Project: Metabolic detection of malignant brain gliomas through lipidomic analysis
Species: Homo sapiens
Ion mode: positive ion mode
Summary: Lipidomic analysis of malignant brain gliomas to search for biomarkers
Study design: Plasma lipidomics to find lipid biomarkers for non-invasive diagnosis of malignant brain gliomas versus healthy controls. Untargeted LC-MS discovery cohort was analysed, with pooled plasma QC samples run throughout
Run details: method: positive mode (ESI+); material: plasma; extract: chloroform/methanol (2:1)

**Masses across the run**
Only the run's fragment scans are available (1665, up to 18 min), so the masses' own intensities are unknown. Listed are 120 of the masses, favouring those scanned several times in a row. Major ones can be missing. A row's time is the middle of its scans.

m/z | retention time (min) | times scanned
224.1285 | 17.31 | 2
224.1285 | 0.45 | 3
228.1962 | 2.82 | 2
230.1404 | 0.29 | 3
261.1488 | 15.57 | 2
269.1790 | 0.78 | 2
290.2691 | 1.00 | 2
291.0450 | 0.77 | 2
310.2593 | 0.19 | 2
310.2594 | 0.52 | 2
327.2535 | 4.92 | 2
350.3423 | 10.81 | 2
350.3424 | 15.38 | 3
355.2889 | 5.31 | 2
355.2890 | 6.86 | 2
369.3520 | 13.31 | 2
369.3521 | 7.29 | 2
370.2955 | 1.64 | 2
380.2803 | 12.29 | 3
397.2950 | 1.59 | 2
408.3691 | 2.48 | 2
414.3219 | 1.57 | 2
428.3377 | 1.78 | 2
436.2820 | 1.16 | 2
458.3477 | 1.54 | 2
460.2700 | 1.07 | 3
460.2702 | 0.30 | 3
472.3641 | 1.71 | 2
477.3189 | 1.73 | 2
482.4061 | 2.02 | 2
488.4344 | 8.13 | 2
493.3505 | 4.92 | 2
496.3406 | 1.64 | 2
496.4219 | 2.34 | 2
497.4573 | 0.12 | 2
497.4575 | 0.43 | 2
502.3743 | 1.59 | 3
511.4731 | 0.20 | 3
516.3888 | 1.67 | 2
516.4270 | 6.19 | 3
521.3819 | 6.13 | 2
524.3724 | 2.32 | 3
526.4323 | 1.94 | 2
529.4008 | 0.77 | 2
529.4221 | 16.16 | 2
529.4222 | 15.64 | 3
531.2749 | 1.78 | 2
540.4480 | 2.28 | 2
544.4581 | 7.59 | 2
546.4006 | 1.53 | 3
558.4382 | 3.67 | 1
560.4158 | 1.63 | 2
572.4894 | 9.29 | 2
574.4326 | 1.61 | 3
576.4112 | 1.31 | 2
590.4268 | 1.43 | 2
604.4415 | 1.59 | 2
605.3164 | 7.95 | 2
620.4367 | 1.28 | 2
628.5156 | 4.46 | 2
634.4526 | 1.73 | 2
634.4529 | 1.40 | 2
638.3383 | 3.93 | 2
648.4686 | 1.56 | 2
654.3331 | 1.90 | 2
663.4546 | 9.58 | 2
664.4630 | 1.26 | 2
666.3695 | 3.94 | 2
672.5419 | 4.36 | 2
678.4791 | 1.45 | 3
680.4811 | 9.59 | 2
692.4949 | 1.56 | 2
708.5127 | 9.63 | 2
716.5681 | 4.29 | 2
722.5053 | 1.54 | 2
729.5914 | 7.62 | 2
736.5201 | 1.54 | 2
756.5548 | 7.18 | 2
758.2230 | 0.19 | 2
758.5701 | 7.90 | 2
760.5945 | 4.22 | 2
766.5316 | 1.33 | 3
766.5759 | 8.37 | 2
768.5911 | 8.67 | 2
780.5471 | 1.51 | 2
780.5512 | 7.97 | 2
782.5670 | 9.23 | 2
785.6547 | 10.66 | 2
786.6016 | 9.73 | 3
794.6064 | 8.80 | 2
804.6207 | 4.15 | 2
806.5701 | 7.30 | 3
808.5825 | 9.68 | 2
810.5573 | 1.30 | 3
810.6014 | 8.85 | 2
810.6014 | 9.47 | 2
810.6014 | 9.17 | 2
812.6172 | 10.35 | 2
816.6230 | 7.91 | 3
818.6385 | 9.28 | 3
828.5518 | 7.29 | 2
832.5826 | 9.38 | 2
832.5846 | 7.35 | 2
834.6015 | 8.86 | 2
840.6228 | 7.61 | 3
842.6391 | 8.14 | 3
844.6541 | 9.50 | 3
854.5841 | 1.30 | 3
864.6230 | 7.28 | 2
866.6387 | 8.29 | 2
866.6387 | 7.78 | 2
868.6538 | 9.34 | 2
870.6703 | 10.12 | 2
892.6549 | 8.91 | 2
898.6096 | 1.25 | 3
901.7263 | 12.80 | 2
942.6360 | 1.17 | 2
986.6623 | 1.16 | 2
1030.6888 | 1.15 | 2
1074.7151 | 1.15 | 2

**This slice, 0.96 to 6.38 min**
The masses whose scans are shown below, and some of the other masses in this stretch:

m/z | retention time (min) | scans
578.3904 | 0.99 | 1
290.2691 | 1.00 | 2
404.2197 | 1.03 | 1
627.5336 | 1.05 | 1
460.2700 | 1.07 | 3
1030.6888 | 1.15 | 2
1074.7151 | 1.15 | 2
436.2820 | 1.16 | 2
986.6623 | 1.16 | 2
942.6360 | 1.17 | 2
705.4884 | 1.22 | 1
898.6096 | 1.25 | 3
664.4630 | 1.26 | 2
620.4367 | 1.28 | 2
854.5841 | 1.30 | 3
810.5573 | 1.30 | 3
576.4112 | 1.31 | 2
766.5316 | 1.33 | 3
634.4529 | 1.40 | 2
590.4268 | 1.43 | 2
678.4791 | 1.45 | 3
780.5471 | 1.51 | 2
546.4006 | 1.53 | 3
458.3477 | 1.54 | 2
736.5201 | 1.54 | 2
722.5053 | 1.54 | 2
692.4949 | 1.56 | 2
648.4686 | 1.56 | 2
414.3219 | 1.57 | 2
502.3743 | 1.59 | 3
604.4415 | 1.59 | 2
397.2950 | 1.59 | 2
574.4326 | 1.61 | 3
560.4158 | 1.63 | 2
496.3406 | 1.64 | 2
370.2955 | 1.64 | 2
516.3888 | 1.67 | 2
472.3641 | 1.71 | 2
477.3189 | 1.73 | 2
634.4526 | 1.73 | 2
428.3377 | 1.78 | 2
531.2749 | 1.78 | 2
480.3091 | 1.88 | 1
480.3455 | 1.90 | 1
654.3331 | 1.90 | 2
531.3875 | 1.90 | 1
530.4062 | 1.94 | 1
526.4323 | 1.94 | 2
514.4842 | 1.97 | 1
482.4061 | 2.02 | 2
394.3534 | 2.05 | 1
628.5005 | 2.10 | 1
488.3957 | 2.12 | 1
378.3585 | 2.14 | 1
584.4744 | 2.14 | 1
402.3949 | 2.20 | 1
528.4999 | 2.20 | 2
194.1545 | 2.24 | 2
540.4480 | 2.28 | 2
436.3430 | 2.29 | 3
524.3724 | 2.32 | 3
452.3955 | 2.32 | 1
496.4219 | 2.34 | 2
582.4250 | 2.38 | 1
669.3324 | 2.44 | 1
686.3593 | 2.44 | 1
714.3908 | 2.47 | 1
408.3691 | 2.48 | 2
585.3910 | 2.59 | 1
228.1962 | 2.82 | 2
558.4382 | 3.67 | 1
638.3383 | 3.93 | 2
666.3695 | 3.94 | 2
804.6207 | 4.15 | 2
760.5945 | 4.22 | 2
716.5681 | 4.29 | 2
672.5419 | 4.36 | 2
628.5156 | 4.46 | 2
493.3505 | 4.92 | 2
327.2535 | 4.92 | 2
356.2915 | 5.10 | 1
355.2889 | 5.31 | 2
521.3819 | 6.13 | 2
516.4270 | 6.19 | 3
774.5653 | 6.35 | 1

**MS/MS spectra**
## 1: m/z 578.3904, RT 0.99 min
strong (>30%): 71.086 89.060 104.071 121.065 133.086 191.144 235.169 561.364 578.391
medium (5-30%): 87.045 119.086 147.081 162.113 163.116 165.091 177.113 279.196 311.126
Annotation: The ion is C29H56NO10+.
Peak assignments:
- 71.086 C5H11+
- 87.045 C4H7O2+
- 89.060 C4H9O2+
- 119.086 C9H11+
- 121.065 C8H9O+
- 133.086 C6H13O3+
- 147.081 C10H11O+
- 162.113 C7H16NO3+
- 165.091 C10H13O2+
- 177.113 C8H17O4+
- 191.144 C13H19O+
- 235.169 C15H23O2+
- 279.196 C17H27O3+
- 561.364 C29H53O10+ loss of NH3
- 578.391 C29H56NO10+ (precursor)

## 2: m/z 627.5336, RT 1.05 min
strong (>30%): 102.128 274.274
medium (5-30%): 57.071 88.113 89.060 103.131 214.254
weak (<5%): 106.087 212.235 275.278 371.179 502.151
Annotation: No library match. Candidate ion formulas, none certain: C36H71N2O6+ 0.14. Fragments with one fitting formula: 102.128 C6H16N+, 89.060 C4H9O2+, 88.113 C5H14N+, 57.071 C4H9+. Often a marker: 89.060 (polyethylene glycol unit); isomers are possible.

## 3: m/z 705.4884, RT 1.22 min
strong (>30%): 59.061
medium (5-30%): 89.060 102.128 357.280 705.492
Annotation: Ion formula probably C36H69N2O11+. This ion alone may not settle the call.
Peak assignments:
- 59.061 C2H7N2+
- 89.060 C4H9O2+
- 102.128 C6H16N+
- 357.280 C24H37O2+
- 705.492 C36H69N2O11+ (precursor)

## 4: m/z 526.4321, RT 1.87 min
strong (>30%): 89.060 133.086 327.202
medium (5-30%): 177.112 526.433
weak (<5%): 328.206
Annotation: C27H60NO8+; most likely C27H56O8 as [M+NH4]+. No structure assigned. Class: Organooxygen compounds.
Candidates for C27H56O8 [M+NH4]+, with the chance of each:
- CCCCCCCCCCCCCOCCOCCOCCOCCOCCOCCOCCO 19%
- CCCCCCCCCCCC(C)OCCOCCOCCOCCOCCOCCOCCO (in silico) 10%
- not listed 71%
Peak assignments:
- 327.202 C14H31O8+ loss of C13H29N
- 526.433 C27H60NO8+ (precursor)

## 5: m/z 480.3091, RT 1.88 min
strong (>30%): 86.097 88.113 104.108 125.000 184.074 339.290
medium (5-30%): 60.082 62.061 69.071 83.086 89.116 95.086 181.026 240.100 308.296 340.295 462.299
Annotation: The ion is C23H47NO7P+.
Peak assignments:
- 60.082 C3H10N+
- 62.061 C2H8NO+
- 69.071 C5H9+
- 83.086 C6H11+
- 86.097 C5H12N+
- 88.113 C5H14N+
- 95.086 C7H11+
- 104.108 C5H14NO+
- 125.000 C2H6O4P+
- 181.026 C5H10O5P+
- 184.074 C5H15NO4P+
- 240.100 C8H19NO5P+
- 308.296 C20H38NO+ loss of C3H9O6P
- 339.290 C21H39O3+ loss of C2H8NO4P
- 462.299 C23H45NO6P+ loss of H2O

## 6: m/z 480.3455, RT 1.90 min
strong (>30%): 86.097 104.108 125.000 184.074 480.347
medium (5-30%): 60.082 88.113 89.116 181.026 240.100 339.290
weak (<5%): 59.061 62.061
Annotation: C24H51NO6P+; most likely C24H50NO6P as [M+H]+. No structure assigned. Class: Glycerophospholipids.
Peak assignments:
- 60.082 C3H10N+
- 62.061 C2H8NO+
- 86.097 C5H12N+
- 88.113 C5H14N+
- 104.108 C5H14NO+
- 125.000 C2H6O4P+
- 181.026 C5H10O5P+
- 184.074 C5H15NO4P+
- 240.100 C8H19NO5P+
- 339.290 C21H39O3+
- 480.347 C24H51NO6P+ (precursor)

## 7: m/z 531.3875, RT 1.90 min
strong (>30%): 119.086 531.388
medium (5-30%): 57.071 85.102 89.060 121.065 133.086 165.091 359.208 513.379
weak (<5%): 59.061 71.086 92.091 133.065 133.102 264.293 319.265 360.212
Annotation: Elutes with scan 4, and the two masses fit one molecule, C27H56O8, as [M+NH4]+ there and [M+Na]+ here. So this ion is probably C27H56NaO8+.
Peak assignments:
- 57.071 C4H9+
- 71.086 C5H11+
- 85.102 C6H13+
- 119.086 C9H11+
- 121.065 C8H9O+
- 133.065 C9H9O+
- 133.102 C10H13+
- 165.091 C10H13O2+
- 513.379 C27H54NaO7+ loss of H2O
- 531.388 C27H56NaO8+ (precursor)

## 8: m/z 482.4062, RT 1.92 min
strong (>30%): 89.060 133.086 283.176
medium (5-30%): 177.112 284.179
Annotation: C25H56NO7+; most likely C25H52O7 as [M+NH4]+. No structure assigned. Class: Organooxygen compounds.
Candidates for C25H52O7 [M+NH4]+, with the chance of each:
- CCCCCCCCCCCCCOCCOCCOCCOCCOCCOCCO 28%
- CCCCCCCCCCCC(C)OCCOCCOCCOCCOCCOCCO (in silico) 6%
- not listed 66%
Peak assignments:
- 283.176 C12H27O7+ loss of C13H29N

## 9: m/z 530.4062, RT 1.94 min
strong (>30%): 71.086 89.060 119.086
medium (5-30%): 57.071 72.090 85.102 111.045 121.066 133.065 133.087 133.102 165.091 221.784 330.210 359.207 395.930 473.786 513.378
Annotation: C29H56NO7+; most likely C29H52O7 as [M+NH4]+. No structure assigned.
Candidates for C29H52O7 [M+NH4]+, with the chance of each:
- CCCCCCCCCCCc1ccc(OCCOCCOCCOCCOCCOCCO)cc1 (in silico) 14%
- not listed 86%
Peak assignments:
- 57.071 C4H9+
- 71.086 C5H11+
- 85.102 C6H13+
- 111.045 C6H7O2+
- 119.086 C9H11+
- 121.066 C8H9O+
- 133.065 C9H9O+
- 133.102 C10H13+
- 165.091 C10H13O2+
- 359.207 C18H31O7+ loss of C11H25N

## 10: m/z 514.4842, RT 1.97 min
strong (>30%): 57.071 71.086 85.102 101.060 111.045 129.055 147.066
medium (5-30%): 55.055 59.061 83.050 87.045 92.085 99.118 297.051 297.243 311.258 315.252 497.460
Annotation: C31H64NO4+; most likely C31H60O4 as [M+NH4]+. No structure assigned. Class: Fatty Acyls.
Candidates for C31H60O4 [M+NH4]+, with the chance of each:
- 1-O-dodecyl 6-O-tridecyl hexanedioate, CCCCCCCCCCCCCOC(=O)CCCCC(=O)OCCCCCCCCCCCC 11%
- CC(C)CCCCCCCCCCOC(=O)CCCCC(=O)OCCCCCCCCCC(C)C (in silico) 4%
- not listed 85%
Peak assignments:
- 55.055 C4H7+
- 57.071 C4H9+
- 71.086 C5H11+
- 83.050 C5H7O+
- 85.102 C6H13+
- 87.045 C4H7O2+
- 99.118 C7H15+
- 101.060 C5H9O2+
- 111.045 C6H7O2+
- 129.055 C6H9O3+
- 147.066 C6H11O4+
- 497.460 C31H61O4+ loss of NH3

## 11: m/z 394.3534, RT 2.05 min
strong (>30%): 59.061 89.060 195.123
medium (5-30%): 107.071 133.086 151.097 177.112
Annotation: C21H48NO5+; most likely C21H44O5 as [M+NH4]+. No structure assigned.
Candidates for C21H44O5 [M+NH4]+, with the chance of each:
- 2-[2-[2-(2-tridecoxyethoxy)ethoxy]ethoxy]ethanol, CCCCCCCCCCCCCOCCOCCOCCOCCO 31%
- CCCCCCCCCCCC(C)OCCOCCOCCOCCO (in silico) 3%
- not listed 66%
Peak assignments:
- 107.071 C4H11O3+
- 151.097 C6H15O4+
- 195.123 C8H19O5+ loss of C13H29N

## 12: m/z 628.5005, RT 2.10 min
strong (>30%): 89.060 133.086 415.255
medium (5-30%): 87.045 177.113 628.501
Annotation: Ion formula probably C32H70NO10+.
Candidates for C32H66O10 [M+NH4]+, with the chance of each:
- CCCCCCCCCCCCCCOCCOCCOCCOCCOCCOCCOCCOCCOCCO 44%
- not listed 56%
Peak assignments:
- 87.045 C4H7O2+
- 89.060 C4H9O2+
- 133.086 C6H13O3+
- 177.113 C8H17O4+
- 415.255 C18H39O10+
- 628.501 C32H70NO10+ (precursor)

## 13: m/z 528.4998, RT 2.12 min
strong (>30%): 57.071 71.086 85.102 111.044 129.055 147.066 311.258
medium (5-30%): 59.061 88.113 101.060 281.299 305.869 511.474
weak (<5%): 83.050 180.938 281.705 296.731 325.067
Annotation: C32H66NO4+; most likely C32H62O4 as [M+NH4]+. No structure assigned. Class: Fatty Acyls.
Candidates for C32H62O4 [M+NH4]+, with the chance of each:
- bis(11-methyldodecyl) hexanedioate, CC(C)CCCCCCCCCCOC(=O)CCCCC(=O)OCCCCCCCCCCC(C)C 16%
- ditridecyl hexanedioate, CCCCCCCCCCCCCOC(=O)CCCCC(=O)OCCCCCCCCCCCCC 12%
- not listed 72%
Peak assignments:
- 57.071 C4H9+
- 71.086 C5H11+
- 83.050 C5H7O+
- 85.102 C6H13+
- 101.060 C5H9O2+
- 111.044 C6H7O2+
- 129.055 C6H9O3+
- 147.066 C6H11O4+
- 511.474 C32H63O4+ loss of NH3

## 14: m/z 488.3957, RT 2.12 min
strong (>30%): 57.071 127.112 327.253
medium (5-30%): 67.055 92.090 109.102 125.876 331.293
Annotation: Ion formula probably C27H54NO6+.
Peak assignments:
- 57.071 C4H9+
- 67.055 C5H7+
- 109.102 C8H13+
- 127.112 C8H15O+
- 327.253 C19H35O4+ loss of C8H19NO2

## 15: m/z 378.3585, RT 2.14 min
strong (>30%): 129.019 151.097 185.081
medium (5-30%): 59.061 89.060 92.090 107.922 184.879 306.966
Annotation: Ion formula probably C21H48NO4+.

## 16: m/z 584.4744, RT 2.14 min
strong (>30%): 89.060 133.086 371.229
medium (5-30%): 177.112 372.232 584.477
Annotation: [M+NH4]+ of C30H62O9; a weak lead is CCCCCCCCCCCCCCOCCOCCOCCOCCOCCOCCOCCOCCO or something close to it. Class: Organooxygen compounds.
Peak assignments:
- 89.060 C4H9O2+
- 133.086 C6H13O3+
- 177.112 C8H17O4+
- 371.229 C16H35O9+
- 584.477 C30H66NO9+ (precursor)

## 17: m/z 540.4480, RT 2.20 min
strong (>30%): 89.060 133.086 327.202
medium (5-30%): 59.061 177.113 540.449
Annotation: [M+NH4]+ of C28H58O8; a weak lead is CCCCCCCCCCCCCCOCCOCCOCCOCCOCCOCCOCCO or something close to it. Class: Organooxygen compounds.
Peak assignments:
- 327.202 C14H31O8+
- 540.449 C28H62NO8+ (precursor)

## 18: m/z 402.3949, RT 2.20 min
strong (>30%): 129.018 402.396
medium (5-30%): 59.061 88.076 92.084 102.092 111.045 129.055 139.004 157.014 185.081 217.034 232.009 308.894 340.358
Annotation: The ion is C24H52NO3+. This scan alone may not settle the call.

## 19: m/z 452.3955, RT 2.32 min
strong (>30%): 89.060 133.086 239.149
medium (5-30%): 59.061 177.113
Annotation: Likely CCCCCCCCCCCCCCOCCOCCOCCOCCOCCO or a close isomer (C24H50O6, [M+NH4]+). Class: Organooxygen compounds.
Peak assignments:
- 239.149 C10H23O6+

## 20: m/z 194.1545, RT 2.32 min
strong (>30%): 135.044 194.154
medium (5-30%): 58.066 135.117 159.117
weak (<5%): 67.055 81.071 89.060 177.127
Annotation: C12H20NO+; most likely C12H19NO as [M+H]+. No structure assigned.

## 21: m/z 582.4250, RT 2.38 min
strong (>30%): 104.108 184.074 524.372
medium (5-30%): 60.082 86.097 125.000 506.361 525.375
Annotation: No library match. Formula: undetermined. Fragments with one fitting formula: 104.108 C5H14NO+, 86.097 C5H12N+, 60.082 C3H10N+. Often a marker: 104.108 (choline); isomers are possible.

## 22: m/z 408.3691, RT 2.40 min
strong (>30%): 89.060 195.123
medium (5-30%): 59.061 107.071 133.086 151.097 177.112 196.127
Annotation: C22H50NO5+; most likely C22H46O5 as [M+NH4]+. No structure assigned. Class: Organooxygen compounds.
Candidates for C22H46O5 [M+NH4]+, with the chance of each:
- 2-[2-[2-(2-tetradecoxyethoxy)ethoxy]ethoxy]ethanol, CCCCCCCCCCCCCCOCCOCCOCCOCCO 15%
- CCCCCCCCCCCCC(C)OCCOCCOCCOCCO (in silico) 3%
- not listed 82%
Peak assignments:
- 107.071 C4H11O3+
- 151.097 C6H15O4+
- 195.123 C8H19O5+

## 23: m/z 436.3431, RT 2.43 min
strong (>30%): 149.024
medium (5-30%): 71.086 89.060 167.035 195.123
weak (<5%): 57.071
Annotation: C26H46NO4+; most likely C26H42O4 as [M+NH4]+. No structure assigned. Class: Benzene and substituted derivatives.
Peak assignments:
- 57.071 C4H9+
- 71.086 C5H11+
- 149.024 C8H5O3+
- 167.035 C8H7O4+

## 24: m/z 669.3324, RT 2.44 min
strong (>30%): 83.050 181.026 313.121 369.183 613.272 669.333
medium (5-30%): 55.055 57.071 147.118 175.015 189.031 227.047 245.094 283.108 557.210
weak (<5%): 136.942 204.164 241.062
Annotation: C34H55O9P2+; most likely C34H54O9P2 as [M+H]+. No structure assigned.
Candidates for C34H54O9P2 [M+H]+, with the chance of each:
- COP(=O)(OCC1(CO)COP(=O)(Oc2ccc(C(C)(C)C)cc2C(C)(C)C)OC1)Oc1ccc(C(C)(C)C)cc1C(C)(C)C (in silico) 19%
- not listed 81%
Peak assignments:
- 55.055 C4H7+
- 57.071 C4H9+
- 83.050 C5H7O+
- 147.118 C11H15+
- 175.015 C6H8O4P+
- 181.026 C5H10O5P+
- 189.031 C7H10O4P+
- 227.047 C10H12O4P+
- 245.094 C11H18O4P+
- 313.121 C15H22O5P+
- 369.183 C19H30O5P+
- 557.210 C26H39O9P2+ loss of C8H16
- 613.272 C30H47O9P2+ loss of C4H8
- 669.333 C34H55O9P2+ (precursor)

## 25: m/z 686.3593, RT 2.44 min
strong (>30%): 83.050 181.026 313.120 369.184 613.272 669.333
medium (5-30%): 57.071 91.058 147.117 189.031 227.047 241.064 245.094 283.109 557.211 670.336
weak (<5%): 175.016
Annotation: Appears at about the same time as scan 24, and the two masses fit one molecule, C34H54O9P2, as [M+H]+ there and [M+NH4]+ here. So this ion is probably C34H58NO9P2+.
Peak assignments:
- 57.071 C4H9+
- 83.050 C5H7O+
- 147.117 C11H15+
- 175.016 C6H8O4P+
- 181.026 C5H10O5P+
- 189.031 C7H10O4P+
- 227.047 C10H12O4P+
- 241.064 C11H14O4P+
- 245.094 C11H18O4P+
- 313.120 C15H22O5P+
- 369.184 C19H30O5P+
- 613.272 C30H47O9P2+ loss of C4H11N
- 669.333 C34H55O9P2+ loss of NH3

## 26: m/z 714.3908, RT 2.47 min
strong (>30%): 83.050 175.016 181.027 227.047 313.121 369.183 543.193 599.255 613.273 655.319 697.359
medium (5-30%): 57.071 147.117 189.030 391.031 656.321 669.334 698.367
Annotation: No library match. Formula: undetermined. Losses from the precursor: C2H7N to 669.334, C3H9N to 655.319. Fragments with one fitting formula: 83.050 C5H7O+.

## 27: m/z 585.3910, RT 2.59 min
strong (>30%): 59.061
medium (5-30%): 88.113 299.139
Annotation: Ion formula probably C34H53N2O6+. This ion alone may not settle the call.
Peak assignments:
- 59.061 C2H7N2+
- 88.113 C5H14N+
- 299.139 C17H19N2O3+

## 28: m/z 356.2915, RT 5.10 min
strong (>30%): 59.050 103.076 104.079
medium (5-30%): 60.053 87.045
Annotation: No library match. Formula: undetermined. Fragments with one fitting formula: 103.076 C5H11O2+, 87.045 C4H7O2+, 59.050 C3H7O+.

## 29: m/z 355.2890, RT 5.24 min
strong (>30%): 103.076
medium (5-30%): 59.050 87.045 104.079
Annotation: C17H40NO6+; most likely C17H36O6 as [M+NH4]+. No structure assigned. What was isolated is the M+1 isotope of that ion.

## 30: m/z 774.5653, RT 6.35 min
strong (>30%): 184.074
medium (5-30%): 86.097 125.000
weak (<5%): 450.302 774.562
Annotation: C42H81NO9P+; most likely C42H80NO9P as [M+H]+. No structure assigned.
Peak assignments:
- 86.097 C5H12N+
- 125.000 C2H6O4P+
- 184.074 C5H15NO4P+
- 774.562 C42H81NO9P+ (precursor)

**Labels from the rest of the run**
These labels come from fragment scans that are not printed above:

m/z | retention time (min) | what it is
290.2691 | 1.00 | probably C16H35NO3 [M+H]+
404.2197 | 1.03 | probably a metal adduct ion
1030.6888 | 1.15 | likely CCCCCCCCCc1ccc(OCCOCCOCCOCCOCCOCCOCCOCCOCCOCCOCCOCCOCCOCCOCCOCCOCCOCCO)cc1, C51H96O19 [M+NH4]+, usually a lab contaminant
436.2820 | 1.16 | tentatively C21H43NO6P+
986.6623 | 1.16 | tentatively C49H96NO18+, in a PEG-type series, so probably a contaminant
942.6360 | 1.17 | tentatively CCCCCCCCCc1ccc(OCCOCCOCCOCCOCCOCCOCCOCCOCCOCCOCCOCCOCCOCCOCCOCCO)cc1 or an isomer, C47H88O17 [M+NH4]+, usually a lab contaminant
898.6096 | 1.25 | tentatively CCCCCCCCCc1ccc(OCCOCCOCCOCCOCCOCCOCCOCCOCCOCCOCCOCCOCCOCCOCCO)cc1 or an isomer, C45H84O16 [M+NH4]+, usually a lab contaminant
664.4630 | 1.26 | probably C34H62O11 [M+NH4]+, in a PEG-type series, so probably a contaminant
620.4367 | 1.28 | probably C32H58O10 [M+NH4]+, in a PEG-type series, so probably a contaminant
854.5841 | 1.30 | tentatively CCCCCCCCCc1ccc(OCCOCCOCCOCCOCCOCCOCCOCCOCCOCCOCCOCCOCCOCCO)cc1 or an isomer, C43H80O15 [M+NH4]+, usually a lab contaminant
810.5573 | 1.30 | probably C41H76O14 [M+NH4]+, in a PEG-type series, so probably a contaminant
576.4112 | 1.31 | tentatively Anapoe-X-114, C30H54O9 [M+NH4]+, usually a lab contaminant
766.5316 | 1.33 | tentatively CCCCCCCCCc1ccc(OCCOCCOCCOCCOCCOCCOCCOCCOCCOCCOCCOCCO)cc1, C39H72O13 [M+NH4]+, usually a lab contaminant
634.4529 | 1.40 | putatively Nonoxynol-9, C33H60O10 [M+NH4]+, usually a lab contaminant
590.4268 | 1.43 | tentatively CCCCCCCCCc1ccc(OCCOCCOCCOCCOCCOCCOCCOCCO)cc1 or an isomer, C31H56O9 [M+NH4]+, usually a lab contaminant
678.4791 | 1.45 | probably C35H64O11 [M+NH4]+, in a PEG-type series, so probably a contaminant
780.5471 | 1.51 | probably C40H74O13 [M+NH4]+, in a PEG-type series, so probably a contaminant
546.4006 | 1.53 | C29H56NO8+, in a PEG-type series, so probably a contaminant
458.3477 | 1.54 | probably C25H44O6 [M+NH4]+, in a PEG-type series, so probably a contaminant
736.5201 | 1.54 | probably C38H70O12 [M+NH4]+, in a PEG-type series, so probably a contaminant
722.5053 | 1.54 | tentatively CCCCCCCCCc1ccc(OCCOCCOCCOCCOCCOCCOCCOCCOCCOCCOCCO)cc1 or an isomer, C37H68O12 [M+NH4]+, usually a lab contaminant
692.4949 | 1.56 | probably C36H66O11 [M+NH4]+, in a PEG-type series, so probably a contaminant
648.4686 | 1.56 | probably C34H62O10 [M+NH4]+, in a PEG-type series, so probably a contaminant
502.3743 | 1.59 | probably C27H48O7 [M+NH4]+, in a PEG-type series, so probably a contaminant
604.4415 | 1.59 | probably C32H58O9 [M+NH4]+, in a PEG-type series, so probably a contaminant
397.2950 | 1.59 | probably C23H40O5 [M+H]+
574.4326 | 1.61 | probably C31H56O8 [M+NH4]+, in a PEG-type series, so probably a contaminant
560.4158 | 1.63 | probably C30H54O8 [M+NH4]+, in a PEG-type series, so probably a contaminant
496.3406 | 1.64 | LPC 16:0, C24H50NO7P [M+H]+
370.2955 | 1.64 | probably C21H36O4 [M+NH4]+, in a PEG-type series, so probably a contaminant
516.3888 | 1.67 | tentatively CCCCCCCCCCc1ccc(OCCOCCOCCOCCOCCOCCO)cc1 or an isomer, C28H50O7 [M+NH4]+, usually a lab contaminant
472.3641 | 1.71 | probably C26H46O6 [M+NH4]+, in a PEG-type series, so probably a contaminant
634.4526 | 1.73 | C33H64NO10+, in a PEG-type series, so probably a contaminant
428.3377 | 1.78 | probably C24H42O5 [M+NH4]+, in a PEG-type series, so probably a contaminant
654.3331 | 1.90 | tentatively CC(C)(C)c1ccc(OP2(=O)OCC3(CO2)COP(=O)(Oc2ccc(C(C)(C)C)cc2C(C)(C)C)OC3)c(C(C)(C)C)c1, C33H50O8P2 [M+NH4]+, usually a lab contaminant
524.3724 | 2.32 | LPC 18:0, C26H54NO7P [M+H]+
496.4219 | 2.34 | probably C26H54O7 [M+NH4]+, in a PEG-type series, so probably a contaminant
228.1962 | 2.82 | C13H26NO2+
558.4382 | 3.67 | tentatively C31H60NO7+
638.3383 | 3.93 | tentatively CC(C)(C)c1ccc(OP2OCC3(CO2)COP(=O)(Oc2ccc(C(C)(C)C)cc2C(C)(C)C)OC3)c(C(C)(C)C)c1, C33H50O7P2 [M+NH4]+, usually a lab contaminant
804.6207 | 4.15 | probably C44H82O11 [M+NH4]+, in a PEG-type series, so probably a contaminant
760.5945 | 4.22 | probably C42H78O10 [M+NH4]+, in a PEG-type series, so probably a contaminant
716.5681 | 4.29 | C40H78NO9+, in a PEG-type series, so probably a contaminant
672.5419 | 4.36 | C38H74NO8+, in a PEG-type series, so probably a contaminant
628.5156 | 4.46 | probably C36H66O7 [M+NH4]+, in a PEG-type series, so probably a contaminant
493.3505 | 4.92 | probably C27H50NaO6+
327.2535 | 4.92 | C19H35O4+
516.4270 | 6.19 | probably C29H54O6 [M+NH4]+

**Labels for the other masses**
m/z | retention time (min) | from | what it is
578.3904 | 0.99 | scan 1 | C29H56NO10+
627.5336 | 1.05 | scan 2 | no label
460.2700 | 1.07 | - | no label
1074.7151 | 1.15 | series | probably a PEG-type polymer or detergent, one of a series with steps of C2H4O
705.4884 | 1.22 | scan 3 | tentatively C36H69N2O11+
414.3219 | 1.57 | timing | probably [M+NH4]+ of the molecule that gives 397.2950 (C23H40O5)
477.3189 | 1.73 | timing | probably [M+Na]+ of the molecule that gives 472.3641 (C26H46O6), in a PEG-type series, so probably a contaminant
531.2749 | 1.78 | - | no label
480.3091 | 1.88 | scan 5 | C23H47NO7P+
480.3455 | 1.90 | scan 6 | probably C24H50NO6P [M+H]+
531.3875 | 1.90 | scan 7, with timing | probably [M+Na]+ of the molecule that gives 526.4323 (C27H56O8), in a PEG-type series, so probably a contaminant
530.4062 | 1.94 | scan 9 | probably C29H52O7 [M+NH4]+, in a PEG-type series, so probably a contaminant
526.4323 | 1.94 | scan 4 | probably C27H56O8 [M+NH4]+, in a PEG-type series, so probably a contaminant
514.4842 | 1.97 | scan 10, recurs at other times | probably C31H60O4 [M+NH4]+ (perhaps background, or a peak's tail)
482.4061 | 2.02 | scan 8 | probably C25H52O7 [M+NH4]+, in a PEG-type series, so probably a contaminant
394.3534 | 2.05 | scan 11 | probably C21H44O5 [M+NH4]+, in a PEG-type series, so probably a contaminant
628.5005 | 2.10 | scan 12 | tentatively C32H70NO10+, in a PEG-type series, so probably a contaminant
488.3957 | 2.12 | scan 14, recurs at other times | tentatively C27H54NO6+ (perhaps background, or a peak's tail)
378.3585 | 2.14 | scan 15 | tentatively C21H48NO4+
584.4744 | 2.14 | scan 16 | tentatively CCCCCCCCCCCCCCOCCOCCOCCOCCOCCOCCOCCOCCO or an isomer, C30H62O9 [M+NH4]+, usually a lab contaminant
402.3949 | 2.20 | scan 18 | probably C24H52NO3+
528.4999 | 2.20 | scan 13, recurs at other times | probably C32H62O4 [M+NH4]+ (perhaps background, or a peak's tail)
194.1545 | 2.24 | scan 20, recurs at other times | probably C12H19NO [M+H]+ (perhaps background, or a peak's tail)
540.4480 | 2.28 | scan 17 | tentatively CCCCCCCCCCCCCCOCCOCCOCCOCCOCCOCCOCCO or an isomer, C28H58O8 [M+NH4]+, usually a lab contaminant
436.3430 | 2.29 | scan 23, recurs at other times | probably C26H42O4 [M+NH4]+ (perhaps background, or a peak's tail)
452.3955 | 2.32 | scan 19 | likely CCCCCCCCCCCCCCOCCOCCOCCOCCOCCO or an isomer, C24H50O6 [M+NH4]+, usually a lab contaminant
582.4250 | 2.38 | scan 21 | no label
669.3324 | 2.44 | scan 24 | probably C34H54O9P2 [M+H]+
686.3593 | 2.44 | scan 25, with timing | probably [M+NH4]+ of the molecule that gives 669.3324 (C34H54O9P2)
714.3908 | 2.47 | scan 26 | no label
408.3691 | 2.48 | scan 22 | probably C22H46O5 [M+NH4]+, in a PEG-type series, so probably a contaminant
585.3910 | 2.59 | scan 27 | tentatively C34H53N2O6+
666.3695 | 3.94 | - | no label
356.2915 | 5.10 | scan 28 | no label
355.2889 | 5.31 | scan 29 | perhaps an isotope peak of C17H40NO6+
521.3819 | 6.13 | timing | probably [M+Na]+ of the molecule that gives 516.4270 (C29H54O6)
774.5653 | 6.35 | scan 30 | probably C42H80NO9P [M+H]+

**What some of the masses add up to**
- At 1.59 min, 2 masses probably come from one molecule, C23H40O5: 397.2950 [M+H]+ and 414.3219 [M+NH4]+.
- At 1.71 min, 2 masses probably come from one molecule, C26H46O6, in a PEG-type series, so probably a contaminant: 472.3641 [M+NH4]+ and 477.3189 [M+Na]+.
- At 1.94 min, 2 masses probably come from one molecule, C27H56O8, in a PEG-type series, so probably a contaminant: 526.4323 [M+NH4]+ and 531.3875 [M+Na]+.
- At 2.44 min, 2 masses probably come from one molecule, C34H54O9P2: 669.3324 [M+H]+ and 686.3593 [M+NH4]+.
- At 6.19 min, 2 masses probably come from one molecule, C29H54O6: 516.4270 [M+NH4]+ and 521.3819 [M+Na]+.